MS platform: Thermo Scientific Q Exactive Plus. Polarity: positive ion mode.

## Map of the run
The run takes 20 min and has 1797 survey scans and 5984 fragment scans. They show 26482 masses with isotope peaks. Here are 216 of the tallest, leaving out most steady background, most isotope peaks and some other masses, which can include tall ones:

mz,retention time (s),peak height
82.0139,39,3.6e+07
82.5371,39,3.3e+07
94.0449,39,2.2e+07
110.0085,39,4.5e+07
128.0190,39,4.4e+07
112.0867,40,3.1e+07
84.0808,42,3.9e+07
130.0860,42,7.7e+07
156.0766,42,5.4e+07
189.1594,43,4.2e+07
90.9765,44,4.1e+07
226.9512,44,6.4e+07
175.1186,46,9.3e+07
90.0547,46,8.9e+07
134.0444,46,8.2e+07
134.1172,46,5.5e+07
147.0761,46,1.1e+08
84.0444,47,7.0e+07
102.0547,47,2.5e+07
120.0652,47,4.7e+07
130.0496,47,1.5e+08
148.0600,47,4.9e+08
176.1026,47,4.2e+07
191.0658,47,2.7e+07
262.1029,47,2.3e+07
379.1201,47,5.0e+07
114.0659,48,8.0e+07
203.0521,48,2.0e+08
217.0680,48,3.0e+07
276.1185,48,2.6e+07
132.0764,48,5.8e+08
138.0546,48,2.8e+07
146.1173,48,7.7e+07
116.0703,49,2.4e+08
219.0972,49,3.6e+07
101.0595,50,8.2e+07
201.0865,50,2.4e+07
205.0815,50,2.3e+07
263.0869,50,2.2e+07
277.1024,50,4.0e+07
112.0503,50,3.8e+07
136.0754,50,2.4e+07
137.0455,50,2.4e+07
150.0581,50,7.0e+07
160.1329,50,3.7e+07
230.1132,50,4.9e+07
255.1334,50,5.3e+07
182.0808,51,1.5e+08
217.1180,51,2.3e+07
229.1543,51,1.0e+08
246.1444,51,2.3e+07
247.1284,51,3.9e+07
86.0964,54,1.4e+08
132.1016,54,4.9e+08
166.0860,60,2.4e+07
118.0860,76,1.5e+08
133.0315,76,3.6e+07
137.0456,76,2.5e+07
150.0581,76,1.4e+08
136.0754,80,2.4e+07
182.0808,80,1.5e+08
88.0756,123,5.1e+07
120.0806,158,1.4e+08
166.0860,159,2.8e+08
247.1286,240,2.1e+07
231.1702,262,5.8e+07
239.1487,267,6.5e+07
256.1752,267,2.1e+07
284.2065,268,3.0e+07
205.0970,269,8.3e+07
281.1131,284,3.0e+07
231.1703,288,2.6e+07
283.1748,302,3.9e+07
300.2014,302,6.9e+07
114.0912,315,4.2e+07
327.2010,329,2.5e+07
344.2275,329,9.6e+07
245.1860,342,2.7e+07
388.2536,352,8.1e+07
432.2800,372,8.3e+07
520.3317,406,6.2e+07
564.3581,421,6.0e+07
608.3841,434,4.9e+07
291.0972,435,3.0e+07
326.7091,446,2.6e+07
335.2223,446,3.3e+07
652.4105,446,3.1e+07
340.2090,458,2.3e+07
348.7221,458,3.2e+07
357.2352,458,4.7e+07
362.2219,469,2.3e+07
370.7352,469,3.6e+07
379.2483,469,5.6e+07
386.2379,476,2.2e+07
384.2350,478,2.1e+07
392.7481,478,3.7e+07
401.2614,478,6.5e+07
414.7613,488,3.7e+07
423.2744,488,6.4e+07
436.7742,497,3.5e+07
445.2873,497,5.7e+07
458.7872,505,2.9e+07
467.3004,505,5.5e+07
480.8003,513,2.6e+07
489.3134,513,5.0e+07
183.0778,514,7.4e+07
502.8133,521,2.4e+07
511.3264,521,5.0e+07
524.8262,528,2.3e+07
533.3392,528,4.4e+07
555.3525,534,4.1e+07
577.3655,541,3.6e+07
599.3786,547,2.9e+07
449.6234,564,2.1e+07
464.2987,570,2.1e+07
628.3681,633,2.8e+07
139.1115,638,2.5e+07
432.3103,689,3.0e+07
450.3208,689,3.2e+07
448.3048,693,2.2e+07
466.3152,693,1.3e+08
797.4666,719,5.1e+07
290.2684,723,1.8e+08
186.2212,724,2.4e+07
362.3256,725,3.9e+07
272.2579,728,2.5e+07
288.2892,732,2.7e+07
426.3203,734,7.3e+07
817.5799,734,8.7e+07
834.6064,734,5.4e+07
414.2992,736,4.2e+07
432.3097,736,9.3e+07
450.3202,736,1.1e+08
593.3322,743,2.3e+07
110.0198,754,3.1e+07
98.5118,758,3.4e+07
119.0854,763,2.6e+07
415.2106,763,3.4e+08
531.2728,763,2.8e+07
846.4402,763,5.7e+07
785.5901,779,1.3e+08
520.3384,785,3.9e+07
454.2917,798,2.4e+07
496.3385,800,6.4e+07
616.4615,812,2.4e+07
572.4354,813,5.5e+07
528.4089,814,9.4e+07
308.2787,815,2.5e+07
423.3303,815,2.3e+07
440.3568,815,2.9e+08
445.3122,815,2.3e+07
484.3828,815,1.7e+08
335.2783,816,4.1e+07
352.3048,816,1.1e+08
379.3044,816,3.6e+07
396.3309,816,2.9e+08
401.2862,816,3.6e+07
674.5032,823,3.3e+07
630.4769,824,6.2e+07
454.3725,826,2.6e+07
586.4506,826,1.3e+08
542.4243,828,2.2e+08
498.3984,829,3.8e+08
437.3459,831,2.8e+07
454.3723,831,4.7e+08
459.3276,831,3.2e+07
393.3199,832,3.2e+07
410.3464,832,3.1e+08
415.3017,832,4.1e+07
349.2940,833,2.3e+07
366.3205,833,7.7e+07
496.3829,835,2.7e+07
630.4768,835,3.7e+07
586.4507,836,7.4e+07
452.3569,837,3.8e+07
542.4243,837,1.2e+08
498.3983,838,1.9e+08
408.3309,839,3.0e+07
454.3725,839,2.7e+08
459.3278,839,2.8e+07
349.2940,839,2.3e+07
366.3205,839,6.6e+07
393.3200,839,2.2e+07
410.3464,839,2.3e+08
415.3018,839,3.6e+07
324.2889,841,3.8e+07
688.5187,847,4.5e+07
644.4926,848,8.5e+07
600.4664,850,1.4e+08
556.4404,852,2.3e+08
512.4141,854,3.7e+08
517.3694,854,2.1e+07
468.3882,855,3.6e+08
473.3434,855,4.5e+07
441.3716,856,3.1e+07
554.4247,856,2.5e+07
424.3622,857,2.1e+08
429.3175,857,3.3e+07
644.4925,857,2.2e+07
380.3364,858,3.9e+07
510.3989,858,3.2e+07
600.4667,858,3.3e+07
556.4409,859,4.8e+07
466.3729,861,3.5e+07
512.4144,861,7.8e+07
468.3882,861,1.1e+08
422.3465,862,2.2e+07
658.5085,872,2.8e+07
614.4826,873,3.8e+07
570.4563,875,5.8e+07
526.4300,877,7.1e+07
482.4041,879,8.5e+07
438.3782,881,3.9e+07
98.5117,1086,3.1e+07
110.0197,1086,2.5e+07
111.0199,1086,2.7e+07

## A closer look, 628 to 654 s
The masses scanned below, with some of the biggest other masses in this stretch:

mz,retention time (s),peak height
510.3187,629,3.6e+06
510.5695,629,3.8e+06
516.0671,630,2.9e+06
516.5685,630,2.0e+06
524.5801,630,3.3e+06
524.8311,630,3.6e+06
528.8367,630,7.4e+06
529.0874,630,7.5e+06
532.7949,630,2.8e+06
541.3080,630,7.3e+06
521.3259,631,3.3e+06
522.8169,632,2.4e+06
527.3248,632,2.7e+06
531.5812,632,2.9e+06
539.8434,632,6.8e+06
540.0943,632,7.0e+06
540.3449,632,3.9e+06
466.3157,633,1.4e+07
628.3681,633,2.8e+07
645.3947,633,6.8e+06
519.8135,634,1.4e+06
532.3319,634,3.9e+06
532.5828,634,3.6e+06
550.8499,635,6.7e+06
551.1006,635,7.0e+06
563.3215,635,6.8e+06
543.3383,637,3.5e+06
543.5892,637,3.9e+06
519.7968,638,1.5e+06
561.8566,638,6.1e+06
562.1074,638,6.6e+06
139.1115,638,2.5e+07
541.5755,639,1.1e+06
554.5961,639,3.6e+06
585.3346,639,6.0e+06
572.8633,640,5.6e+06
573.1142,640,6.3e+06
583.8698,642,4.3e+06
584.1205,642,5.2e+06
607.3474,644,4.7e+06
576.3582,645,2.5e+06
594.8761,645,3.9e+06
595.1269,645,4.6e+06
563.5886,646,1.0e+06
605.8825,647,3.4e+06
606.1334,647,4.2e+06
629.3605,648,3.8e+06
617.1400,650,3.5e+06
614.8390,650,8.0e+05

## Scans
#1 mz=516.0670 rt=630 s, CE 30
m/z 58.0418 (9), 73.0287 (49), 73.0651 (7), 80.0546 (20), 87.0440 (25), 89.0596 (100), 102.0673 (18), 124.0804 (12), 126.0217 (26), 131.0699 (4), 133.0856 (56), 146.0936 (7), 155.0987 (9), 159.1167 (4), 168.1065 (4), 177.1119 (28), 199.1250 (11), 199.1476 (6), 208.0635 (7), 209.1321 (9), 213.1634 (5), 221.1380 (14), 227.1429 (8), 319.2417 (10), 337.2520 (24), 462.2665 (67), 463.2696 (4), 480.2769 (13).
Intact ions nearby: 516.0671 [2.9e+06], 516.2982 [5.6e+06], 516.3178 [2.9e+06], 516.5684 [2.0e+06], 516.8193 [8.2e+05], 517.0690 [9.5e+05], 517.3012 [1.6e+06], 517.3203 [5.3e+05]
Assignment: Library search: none. No confident formula. By mass alone: 89.0596 C4H9O2+, 87.0440 C4H7O2+, 73.0651 C4H9O+, 73.0287 C3H5O2+. Often a marker: 89.0596 (polyethylene glycol unit); isomers are possible. The spectrum may be mixed.

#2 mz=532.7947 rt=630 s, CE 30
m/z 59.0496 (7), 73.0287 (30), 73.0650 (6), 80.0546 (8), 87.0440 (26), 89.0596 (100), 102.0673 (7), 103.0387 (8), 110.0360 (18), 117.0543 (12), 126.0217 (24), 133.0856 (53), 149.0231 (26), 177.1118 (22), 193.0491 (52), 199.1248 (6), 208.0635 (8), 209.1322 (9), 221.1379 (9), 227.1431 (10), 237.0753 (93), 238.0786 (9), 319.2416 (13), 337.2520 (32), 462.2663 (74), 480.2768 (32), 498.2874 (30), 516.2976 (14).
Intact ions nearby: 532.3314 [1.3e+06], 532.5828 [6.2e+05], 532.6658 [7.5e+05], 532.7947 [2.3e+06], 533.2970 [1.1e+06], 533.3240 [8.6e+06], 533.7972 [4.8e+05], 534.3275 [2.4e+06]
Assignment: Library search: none. No confident formula. By mass alone: 117.0543 C5H9O3+, 103.0387 C4H7O3+, 89.0596 C4H9O2+, 87.0440 C4H7O2+, 73.0287 C3H5O2+. Often a marker: 89.0596 (polyethylene glycol unit); isomers are possible. The spectrum may be mixed.

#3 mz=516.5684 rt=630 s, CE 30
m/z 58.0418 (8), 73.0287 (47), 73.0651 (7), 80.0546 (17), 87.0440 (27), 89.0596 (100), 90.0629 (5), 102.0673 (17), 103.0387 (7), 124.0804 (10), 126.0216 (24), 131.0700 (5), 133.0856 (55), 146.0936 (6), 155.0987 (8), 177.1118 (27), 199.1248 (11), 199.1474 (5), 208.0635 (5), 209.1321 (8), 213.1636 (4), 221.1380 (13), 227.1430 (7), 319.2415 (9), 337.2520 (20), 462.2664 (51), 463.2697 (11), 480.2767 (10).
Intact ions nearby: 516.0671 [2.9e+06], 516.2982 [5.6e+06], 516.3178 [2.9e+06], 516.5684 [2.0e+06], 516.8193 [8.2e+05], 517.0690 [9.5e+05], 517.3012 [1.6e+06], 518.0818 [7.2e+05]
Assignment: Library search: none. No confident formula. By mass alone: 103.0387 C4H7O3+, 89.0596 C4H9O2+, 87.0440 C4H7O2+, 73.0651 C4H9O+, 73.0287 C3H5O2+. Often a marker: 89.0596 (polyethylene glycol unit); isomers are possible. The spectrum may be mixed.

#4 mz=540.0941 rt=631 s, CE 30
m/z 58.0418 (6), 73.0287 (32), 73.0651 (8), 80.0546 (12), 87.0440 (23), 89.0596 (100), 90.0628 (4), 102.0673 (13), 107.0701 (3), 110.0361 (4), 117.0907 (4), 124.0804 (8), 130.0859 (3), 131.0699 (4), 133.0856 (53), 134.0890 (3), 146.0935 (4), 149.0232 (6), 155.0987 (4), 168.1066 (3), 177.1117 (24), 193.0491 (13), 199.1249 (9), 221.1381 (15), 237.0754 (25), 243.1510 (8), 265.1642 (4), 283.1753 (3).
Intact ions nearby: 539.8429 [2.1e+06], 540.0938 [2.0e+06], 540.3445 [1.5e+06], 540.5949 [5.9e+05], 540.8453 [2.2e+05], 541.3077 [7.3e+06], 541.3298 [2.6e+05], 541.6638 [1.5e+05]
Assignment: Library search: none. Candidate ion formulas, none certain: C15H27NO18P+, score 0.19. By mass alone: 89.0596 C4H9O2+, 87.0440 C4H7O2+, 73.0651 C4H9O+, 73.0287 C3H5O2+. Often a marker: 89.0596 (polyethylene glycol unit); isomers are possible. The spectrum may be mixed.

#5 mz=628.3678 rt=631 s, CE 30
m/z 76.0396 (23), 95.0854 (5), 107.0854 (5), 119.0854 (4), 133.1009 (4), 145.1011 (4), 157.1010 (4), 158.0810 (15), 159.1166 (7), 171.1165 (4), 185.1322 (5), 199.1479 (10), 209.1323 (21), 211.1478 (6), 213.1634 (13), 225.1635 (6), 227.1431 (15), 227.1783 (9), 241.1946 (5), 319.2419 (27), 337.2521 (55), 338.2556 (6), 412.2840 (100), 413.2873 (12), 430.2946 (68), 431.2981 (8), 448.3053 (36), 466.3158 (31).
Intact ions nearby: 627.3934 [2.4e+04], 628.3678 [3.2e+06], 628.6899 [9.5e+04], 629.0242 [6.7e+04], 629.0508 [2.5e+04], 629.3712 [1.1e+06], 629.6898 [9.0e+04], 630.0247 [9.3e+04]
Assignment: Assigned ions: 430.2946 C26H40NO4+, 337.2521 C24H33O+. C32H54NO11+; most likely C32H53NO11 as [M+H]+. No structure assigned. (p = 0.96). Likely class: Steroids and steroid derivatives.
Candidates for C32H53NO11 [M+H]+, with the chance of each: 0.08 CC(CCC(=O)NCC(=O)O)C1CCC2C3C(O)CC4CC(OC5OC(CO)C(O)C(O)C5O)CCC4(C)C3CC(O)C12C (in silico); 0.03 CC(CCC(=O)NCC(=O)O)C1CCC2C3C(O)CC4CC(O)CCC4(C)C3CC(OC3OC(CO)C(O)C(O)C3O)C12C (in silico); 0.89 something else

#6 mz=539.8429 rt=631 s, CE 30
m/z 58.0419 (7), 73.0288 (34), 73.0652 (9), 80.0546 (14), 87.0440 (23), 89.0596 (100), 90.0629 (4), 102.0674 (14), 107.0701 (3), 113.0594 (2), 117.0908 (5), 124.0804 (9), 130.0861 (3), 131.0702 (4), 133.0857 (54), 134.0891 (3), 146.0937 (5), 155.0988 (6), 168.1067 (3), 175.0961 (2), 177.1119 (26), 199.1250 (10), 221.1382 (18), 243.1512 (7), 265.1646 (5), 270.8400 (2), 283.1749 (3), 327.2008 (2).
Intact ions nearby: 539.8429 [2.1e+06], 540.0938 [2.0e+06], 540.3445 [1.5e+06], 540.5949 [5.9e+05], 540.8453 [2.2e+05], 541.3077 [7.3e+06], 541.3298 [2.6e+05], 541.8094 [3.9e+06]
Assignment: Reads as multiply charged ion. Another ion of the same compound would help confirm this. (p = 0.90) The spectrum may be mixed.

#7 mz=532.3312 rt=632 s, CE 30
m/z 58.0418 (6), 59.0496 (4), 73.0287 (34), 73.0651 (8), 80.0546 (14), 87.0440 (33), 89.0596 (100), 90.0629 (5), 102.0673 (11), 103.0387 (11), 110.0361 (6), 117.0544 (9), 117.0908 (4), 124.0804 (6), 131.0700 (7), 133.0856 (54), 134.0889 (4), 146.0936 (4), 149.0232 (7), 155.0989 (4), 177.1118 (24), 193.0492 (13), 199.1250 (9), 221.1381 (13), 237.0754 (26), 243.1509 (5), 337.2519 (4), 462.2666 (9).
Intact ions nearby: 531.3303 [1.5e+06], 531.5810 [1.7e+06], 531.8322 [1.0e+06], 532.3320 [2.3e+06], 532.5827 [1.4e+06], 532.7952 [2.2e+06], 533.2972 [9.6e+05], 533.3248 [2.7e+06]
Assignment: Assigned ions: 237.0754 C12H13O5+, 89.0596 C4H9O2+, 87.0440 C4H7O2+, 73.0287 C3H5O2+. Ion formula probably C23H50NO12+. (p = 0.59) The spectrum may be mixed.
Candidates for C23H46O12 [M+NH4]+, with the chance of each: 0.09 CCOC(=O)CCOCCOCCOCCOCCOCCOCCOCCOCCOCCO; 0.09 OCCOCCOCCOCCOCCOCCOCCOCCOCCOCCOCC1CO1; 0.04 O=CCCOCCOCCOCCOCCOCCOCCOCCOCCOCCOCCO (in silico); 0.78 something else

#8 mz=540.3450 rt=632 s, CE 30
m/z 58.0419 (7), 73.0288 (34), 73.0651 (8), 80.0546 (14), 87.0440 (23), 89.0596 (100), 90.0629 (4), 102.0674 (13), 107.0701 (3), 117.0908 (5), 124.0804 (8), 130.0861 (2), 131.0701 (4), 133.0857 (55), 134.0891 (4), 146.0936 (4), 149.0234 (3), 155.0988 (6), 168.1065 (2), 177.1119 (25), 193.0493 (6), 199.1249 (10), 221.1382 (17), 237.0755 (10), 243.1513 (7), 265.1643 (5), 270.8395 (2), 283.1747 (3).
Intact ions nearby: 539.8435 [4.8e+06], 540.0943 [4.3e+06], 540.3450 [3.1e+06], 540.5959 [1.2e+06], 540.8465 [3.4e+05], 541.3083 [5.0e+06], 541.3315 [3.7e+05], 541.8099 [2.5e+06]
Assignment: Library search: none. Candidate ion formulas, none certain: C29H51NO6P+, score 0.23. By mass alone: 89.0596 C4H9O2+, 87.0440 C4H7O2+, 73.0651 C4H9O+, 73.0288 C3H5O2+. Often a marker: 89.0596 (polyethylene glycol unit); isomers are possible. The spectrum may be mixed.

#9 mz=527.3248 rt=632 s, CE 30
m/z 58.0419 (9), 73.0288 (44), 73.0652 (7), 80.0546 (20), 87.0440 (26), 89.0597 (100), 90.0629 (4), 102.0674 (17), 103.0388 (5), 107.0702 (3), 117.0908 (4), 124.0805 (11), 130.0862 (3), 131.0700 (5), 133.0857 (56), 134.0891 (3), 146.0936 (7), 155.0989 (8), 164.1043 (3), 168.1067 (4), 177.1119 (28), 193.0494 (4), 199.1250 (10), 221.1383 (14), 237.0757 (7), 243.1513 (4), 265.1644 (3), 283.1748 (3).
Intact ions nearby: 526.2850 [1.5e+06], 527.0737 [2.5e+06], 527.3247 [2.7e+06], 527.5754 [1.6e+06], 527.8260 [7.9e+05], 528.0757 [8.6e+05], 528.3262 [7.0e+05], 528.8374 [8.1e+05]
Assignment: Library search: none. Candidate ion formulas, none certain: C25H53O7P2+, score 0.38. By mass alone: 89.0597 C4H9O2+, 87.0440 C4H7O2+, 73.0652 C4H9O+, 73.0288 C3H5O2+. Often a marker: 89.0597 (polyethylene glycol unit); isomers are possible. The spectrum may be mixed.

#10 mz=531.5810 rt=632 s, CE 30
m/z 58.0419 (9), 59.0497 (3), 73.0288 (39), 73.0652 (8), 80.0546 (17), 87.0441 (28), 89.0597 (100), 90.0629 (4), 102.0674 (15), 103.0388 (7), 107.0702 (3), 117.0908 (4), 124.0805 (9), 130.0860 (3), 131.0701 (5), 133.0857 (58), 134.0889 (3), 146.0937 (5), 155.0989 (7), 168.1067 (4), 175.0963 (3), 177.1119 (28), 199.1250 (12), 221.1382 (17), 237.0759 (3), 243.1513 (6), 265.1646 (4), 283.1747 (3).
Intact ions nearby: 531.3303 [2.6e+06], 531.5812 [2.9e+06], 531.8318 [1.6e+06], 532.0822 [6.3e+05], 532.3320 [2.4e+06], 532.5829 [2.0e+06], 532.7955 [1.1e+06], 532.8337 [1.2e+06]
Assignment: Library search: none. No confident formula. By mass alone: 103.0388 C4H7O3+, 89.0597 C4H9O2+, 87.0441 C4H7O2+, 73.0652 C4H9O+, 73.0288 C3H5O2+. Often a marker: 89.0597 (polyethylene glycol unit); isomers are possible. The spectrum may be mixed.

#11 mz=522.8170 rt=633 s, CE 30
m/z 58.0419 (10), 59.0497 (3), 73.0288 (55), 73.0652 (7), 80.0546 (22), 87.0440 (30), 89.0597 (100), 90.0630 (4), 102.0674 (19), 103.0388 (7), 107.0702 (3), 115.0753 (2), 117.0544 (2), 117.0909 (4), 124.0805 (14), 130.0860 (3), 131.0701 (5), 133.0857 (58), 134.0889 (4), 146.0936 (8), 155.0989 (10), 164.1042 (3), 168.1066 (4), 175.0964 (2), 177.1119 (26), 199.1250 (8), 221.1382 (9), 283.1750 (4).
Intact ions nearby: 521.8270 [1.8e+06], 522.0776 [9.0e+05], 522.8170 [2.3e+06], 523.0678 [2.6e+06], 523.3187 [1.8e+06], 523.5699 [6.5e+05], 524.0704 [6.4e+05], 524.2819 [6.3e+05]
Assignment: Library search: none. No confident formula. By mass alone: 103.0388 C4H7O3+, 89.0597 C4H9O2+, 87.0440 C4H7O2+, 73.0652 C4H9O+, 73.0288 C3H5O2+. Often a marker: 89.0597 (polyethylene glycol unit); isomers are possible. The spectrum may be mixed.

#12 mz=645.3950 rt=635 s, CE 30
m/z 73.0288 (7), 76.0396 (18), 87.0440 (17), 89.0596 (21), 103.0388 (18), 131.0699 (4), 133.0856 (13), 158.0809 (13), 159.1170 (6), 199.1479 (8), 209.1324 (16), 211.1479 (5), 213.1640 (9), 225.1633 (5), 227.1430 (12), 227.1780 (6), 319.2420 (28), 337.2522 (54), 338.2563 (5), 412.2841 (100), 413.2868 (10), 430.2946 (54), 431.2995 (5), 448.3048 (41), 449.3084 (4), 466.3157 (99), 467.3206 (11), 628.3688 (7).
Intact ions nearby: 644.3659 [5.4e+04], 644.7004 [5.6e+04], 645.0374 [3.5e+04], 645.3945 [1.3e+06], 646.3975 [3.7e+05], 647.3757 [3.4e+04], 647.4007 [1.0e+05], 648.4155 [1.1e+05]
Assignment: Elutes with scan 5, and together they fit one molecule, C32H53NO11, as [M+H]+ there and [M+NH4]+ here. The ion is then C32H57N2O11+.
Candidates for C32H53NO11 [M+NH4]+, with the chance of each: 0.07 CC(CCC(=O)NCC(=O)O)C1CCC2C3C(O)CC4CC(OC5OC(CO)C(O)C(O)C5O)CCC4(C)C3CC(O)C12C (in silico); 0.04 CC(CCC(=O)NCC(=O)O)C1CCC2C3C(O)CC4CC(O)CCC4(C)C3CC(OC3OC(CO)C(O)C(O)C3O)C12C (in silico); 0.89 something else

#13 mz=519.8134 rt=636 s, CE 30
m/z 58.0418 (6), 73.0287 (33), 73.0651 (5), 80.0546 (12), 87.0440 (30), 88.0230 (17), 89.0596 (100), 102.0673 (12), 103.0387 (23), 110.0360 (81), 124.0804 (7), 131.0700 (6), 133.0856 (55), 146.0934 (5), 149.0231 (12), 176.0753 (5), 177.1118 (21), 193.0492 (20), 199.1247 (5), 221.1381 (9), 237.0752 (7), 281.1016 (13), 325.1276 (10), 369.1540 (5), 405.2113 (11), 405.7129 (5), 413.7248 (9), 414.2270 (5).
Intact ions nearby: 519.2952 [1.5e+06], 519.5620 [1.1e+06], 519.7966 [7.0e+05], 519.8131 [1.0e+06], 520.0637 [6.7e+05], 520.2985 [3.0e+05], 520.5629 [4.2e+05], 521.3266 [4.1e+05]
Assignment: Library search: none. No confident formula. By mass alone: 131.0700 C6H11O3+, 103.0387 C4H7O3+, 89.0596 C4H9O2+, 87.0440 C4H7O2+, 73.0287 C3H5O2+. Often a marker: 89.0596 (polyethylene glycol unit); isomers are possible. The spectrum may be mixed.

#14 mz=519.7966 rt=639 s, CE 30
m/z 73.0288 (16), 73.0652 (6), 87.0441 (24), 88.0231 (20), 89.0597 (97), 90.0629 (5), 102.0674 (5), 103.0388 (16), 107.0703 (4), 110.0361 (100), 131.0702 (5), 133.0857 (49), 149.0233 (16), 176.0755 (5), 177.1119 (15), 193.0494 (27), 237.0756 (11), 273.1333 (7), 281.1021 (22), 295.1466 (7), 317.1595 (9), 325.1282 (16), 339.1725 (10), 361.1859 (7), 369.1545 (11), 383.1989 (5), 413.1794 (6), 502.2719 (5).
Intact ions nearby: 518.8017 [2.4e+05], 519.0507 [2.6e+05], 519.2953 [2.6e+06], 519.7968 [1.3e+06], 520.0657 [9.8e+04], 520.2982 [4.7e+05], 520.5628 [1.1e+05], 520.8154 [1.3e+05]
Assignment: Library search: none. No confident formula. By mass alone: 103.0388 C4H7O3+, 89.0597 C4H9O2+, 87.0441 C4H7O2+, 73.0652 C4H9O+, 73.0288 C3H5O2+. Often a marker: 89.0597 (polyethylene glycol unit); isomers are possible. The spectrum may be mixed.

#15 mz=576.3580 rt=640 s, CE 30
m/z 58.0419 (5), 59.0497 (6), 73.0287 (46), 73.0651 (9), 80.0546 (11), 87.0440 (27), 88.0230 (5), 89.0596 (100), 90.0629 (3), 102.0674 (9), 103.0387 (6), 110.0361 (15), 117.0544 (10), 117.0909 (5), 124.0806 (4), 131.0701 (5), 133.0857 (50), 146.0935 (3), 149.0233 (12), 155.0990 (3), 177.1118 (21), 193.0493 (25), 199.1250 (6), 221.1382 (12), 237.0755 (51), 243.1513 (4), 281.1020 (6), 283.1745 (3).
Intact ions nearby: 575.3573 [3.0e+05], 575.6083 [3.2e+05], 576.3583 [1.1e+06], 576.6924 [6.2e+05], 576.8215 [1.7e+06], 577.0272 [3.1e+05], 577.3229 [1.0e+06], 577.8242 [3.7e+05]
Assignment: Ion formula probably C25H54NO13+. This spectrum alone may not be enough to confirm it. (p = 0.69) The spectrum may be mixed.

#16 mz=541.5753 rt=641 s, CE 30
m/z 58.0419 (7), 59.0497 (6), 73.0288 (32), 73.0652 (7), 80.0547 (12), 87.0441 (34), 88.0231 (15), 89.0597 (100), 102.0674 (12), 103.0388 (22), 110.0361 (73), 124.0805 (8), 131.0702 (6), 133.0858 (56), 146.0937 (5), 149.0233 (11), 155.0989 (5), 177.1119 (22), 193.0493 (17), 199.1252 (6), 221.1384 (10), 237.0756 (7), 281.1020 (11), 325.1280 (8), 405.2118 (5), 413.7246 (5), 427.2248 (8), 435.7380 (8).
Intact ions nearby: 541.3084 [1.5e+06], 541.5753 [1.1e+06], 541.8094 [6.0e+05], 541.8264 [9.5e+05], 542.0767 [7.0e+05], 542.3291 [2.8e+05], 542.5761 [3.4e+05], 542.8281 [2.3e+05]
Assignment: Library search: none. No confident formula. By mass alone: 103.0388 C4H7O3+, 89.0597 C4H9O2+, 87.0441 C4H7O2+, 73.0652 C4H9O+, 73.0288 C3H5O2+. Often a marker: 89.0597 (polyethylene glycol unit); isomers are possible. The spectrum may be mixed.

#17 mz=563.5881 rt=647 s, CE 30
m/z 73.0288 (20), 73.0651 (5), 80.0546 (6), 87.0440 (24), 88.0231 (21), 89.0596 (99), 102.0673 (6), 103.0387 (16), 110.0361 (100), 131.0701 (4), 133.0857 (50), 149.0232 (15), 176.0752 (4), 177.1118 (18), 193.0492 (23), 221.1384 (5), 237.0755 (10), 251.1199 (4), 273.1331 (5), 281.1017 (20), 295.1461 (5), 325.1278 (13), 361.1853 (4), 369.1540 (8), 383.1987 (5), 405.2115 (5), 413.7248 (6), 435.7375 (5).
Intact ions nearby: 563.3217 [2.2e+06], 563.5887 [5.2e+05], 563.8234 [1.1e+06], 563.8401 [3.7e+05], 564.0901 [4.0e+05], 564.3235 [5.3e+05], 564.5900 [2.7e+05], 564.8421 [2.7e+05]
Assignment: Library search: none. No confident formula. By mass alone: 103.0387 C4H7O3+, 89.0596 C4H9O2+, 87.0440 C4H7O2+, 73.0651 C4H9O+, 73.0288 C3H5O2+. Often a marker: 89.0596 (polyethylene glycol unit); isomers are possible. The spectrum may be mixed.

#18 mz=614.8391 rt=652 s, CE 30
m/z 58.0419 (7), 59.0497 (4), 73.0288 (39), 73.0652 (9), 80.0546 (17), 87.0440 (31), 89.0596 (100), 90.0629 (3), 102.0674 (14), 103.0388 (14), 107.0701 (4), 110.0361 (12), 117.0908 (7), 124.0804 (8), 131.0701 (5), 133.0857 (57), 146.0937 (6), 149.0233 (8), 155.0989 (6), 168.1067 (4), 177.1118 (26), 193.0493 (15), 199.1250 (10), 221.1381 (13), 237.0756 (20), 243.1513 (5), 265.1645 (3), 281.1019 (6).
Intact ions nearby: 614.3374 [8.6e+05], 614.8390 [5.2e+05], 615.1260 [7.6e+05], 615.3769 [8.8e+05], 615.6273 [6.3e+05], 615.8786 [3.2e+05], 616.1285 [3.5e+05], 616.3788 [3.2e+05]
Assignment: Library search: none. No confident formula. By mass alone: 103.0388 C4H7O3+, 89.0596 C4H9O2+, 87.0440 C4H7O2+, 73.0652 C4H9O+, 73.0288 C3H5O2+. Often a marker: 89.0596 (polyethylene glycol unit); isomers are possible. The spectrum may be mixed.

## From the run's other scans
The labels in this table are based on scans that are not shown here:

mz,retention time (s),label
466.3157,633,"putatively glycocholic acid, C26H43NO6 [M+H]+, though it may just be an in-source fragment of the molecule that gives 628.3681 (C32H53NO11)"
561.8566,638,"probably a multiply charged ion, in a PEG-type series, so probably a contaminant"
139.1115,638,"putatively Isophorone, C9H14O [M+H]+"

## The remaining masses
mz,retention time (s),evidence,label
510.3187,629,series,"likely an ethoxylated polymer, one of a series 44.026 Da apart in neutral mass"
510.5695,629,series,"likely an ethoxylated polymer, one of a series 44.026 Da apart in neutral mass"
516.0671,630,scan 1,no label
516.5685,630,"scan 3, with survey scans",probably an isotope peak of 516.0671
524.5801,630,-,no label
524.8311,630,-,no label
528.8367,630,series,"likely an ethoxylated polymer, one of a series 44.026 Da apart in neutral mass"
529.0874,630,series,"likely an ethoxylated polymer, one of a series 44.026 Da apart in neutral mass"
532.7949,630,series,"likely an ethoxylated polymer, one of a series 44.026 Da apart in neutral mass"
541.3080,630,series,"likely an ethoxylated polymer, one of a series 44.026 Da apart in neutral mass"
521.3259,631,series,"likely an ethoxylated polymer, one of a series 44.026 Da apart in neutral mass"
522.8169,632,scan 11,no label
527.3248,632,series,"likely an ethoxylated polymer, one of a series 44.026 Da apart in neutral mass"
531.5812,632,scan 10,no label
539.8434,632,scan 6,"probably a multiply charged ion, in a PEG-type series, so probably a contaminant"
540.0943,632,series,"likely an ethoxylated polymer, one of a series 44.026 Da apart in neutral mass"
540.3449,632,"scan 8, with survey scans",probably an isotope peak of 539.8434
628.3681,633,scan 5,probably C32H53NO11 [M+H]+
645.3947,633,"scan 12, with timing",probably [M+NH4]+ of the molecule that gives 628.3681 (C32H53NO11)
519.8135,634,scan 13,no label
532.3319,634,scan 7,"tentatively C23H50NO12+ (the spectrum may be mixed), in a PEG-type series, so probably a contaminant"
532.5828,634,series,"likely an ethoxylated polymer, one of a series 44.026 Da apart in neutral mass"
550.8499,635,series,"likely an ethoxylated polymer, one of a series 44.026 Da apart in neutral mass"
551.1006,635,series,"likely an ethoxylated polymer, one of a series 44.026 Da apart in neutral mass"
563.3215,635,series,"likely an ethoxylated polymer, one of a series 44.026 Da apart in neutral mass"
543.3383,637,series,"likely an ethoxylated polymer, one of a series 44.026 Da apart in neutral mass"
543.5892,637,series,"likely an ethoxylated polymer, one of a series 44.026 Da apart in neutral mass"
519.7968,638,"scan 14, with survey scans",probably an isotope peak of 519.2953
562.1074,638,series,"likely an ethoxylated polymer, one of a series 44.026 Da apart in neutral mass"
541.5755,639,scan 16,no label
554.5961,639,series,"likely an ethoxylated polymer, one of a series 44.026 Da apart in neutral mass"
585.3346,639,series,"likely an ethoxylated polymer, one of a series 44.026 Da apart in neutral mass"
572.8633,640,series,"likely an ethoxylated polymer, one of a series 44.026 Da apart in neutral mass"
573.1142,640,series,"likely an ethoxylated polymer, one of a series 44.026 Da apart in neutral mass"
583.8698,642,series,"likely an ethoxylated polymer, one of a series 44.026 Da apart in neutral mass"
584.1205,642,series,"likely an ethoxylated polymer, one of a series 44.026 Da apart in neutral mass"
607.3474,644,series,"likely an ethoxylated polymer, one of a series 44.026 Da apart in neutral mass"
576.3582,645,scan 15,"tentatively C25H54NO13+ (the spectrum may be mixed), in a PEG-type series, so probably a contaminant"
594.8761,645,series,"likely an ethoxylated polymer, one of a series 44.026 Da apart in neutral mass"
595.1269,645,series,"likely an ethoxylated polymer, one of a series 44.026 Da apart in neutral mass"
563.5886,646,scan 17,no label
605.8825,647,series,"likely an ethoxylated polymer, one of a series 44.026 Da apart in neutral mass"
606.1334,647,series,"likely an ethoxylated polymer, one of a series 44.026 Da apart in neutral mass"
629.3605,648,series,"likely an ethoxylated polymer, one of a series 44.026 Da apart in neutral mass"
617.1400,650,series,"likely an ethoxylated polymer, one of a series 44.026 Da apart in neutral mass"
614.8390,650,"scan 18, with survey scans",probably an isotope peak of 614.3372

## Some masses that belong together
- At 633 s, 2 masses probably come from one molecule, C32H53NO11: 628.3681 [M+H]+ and 645.3947 [M+NH4]+.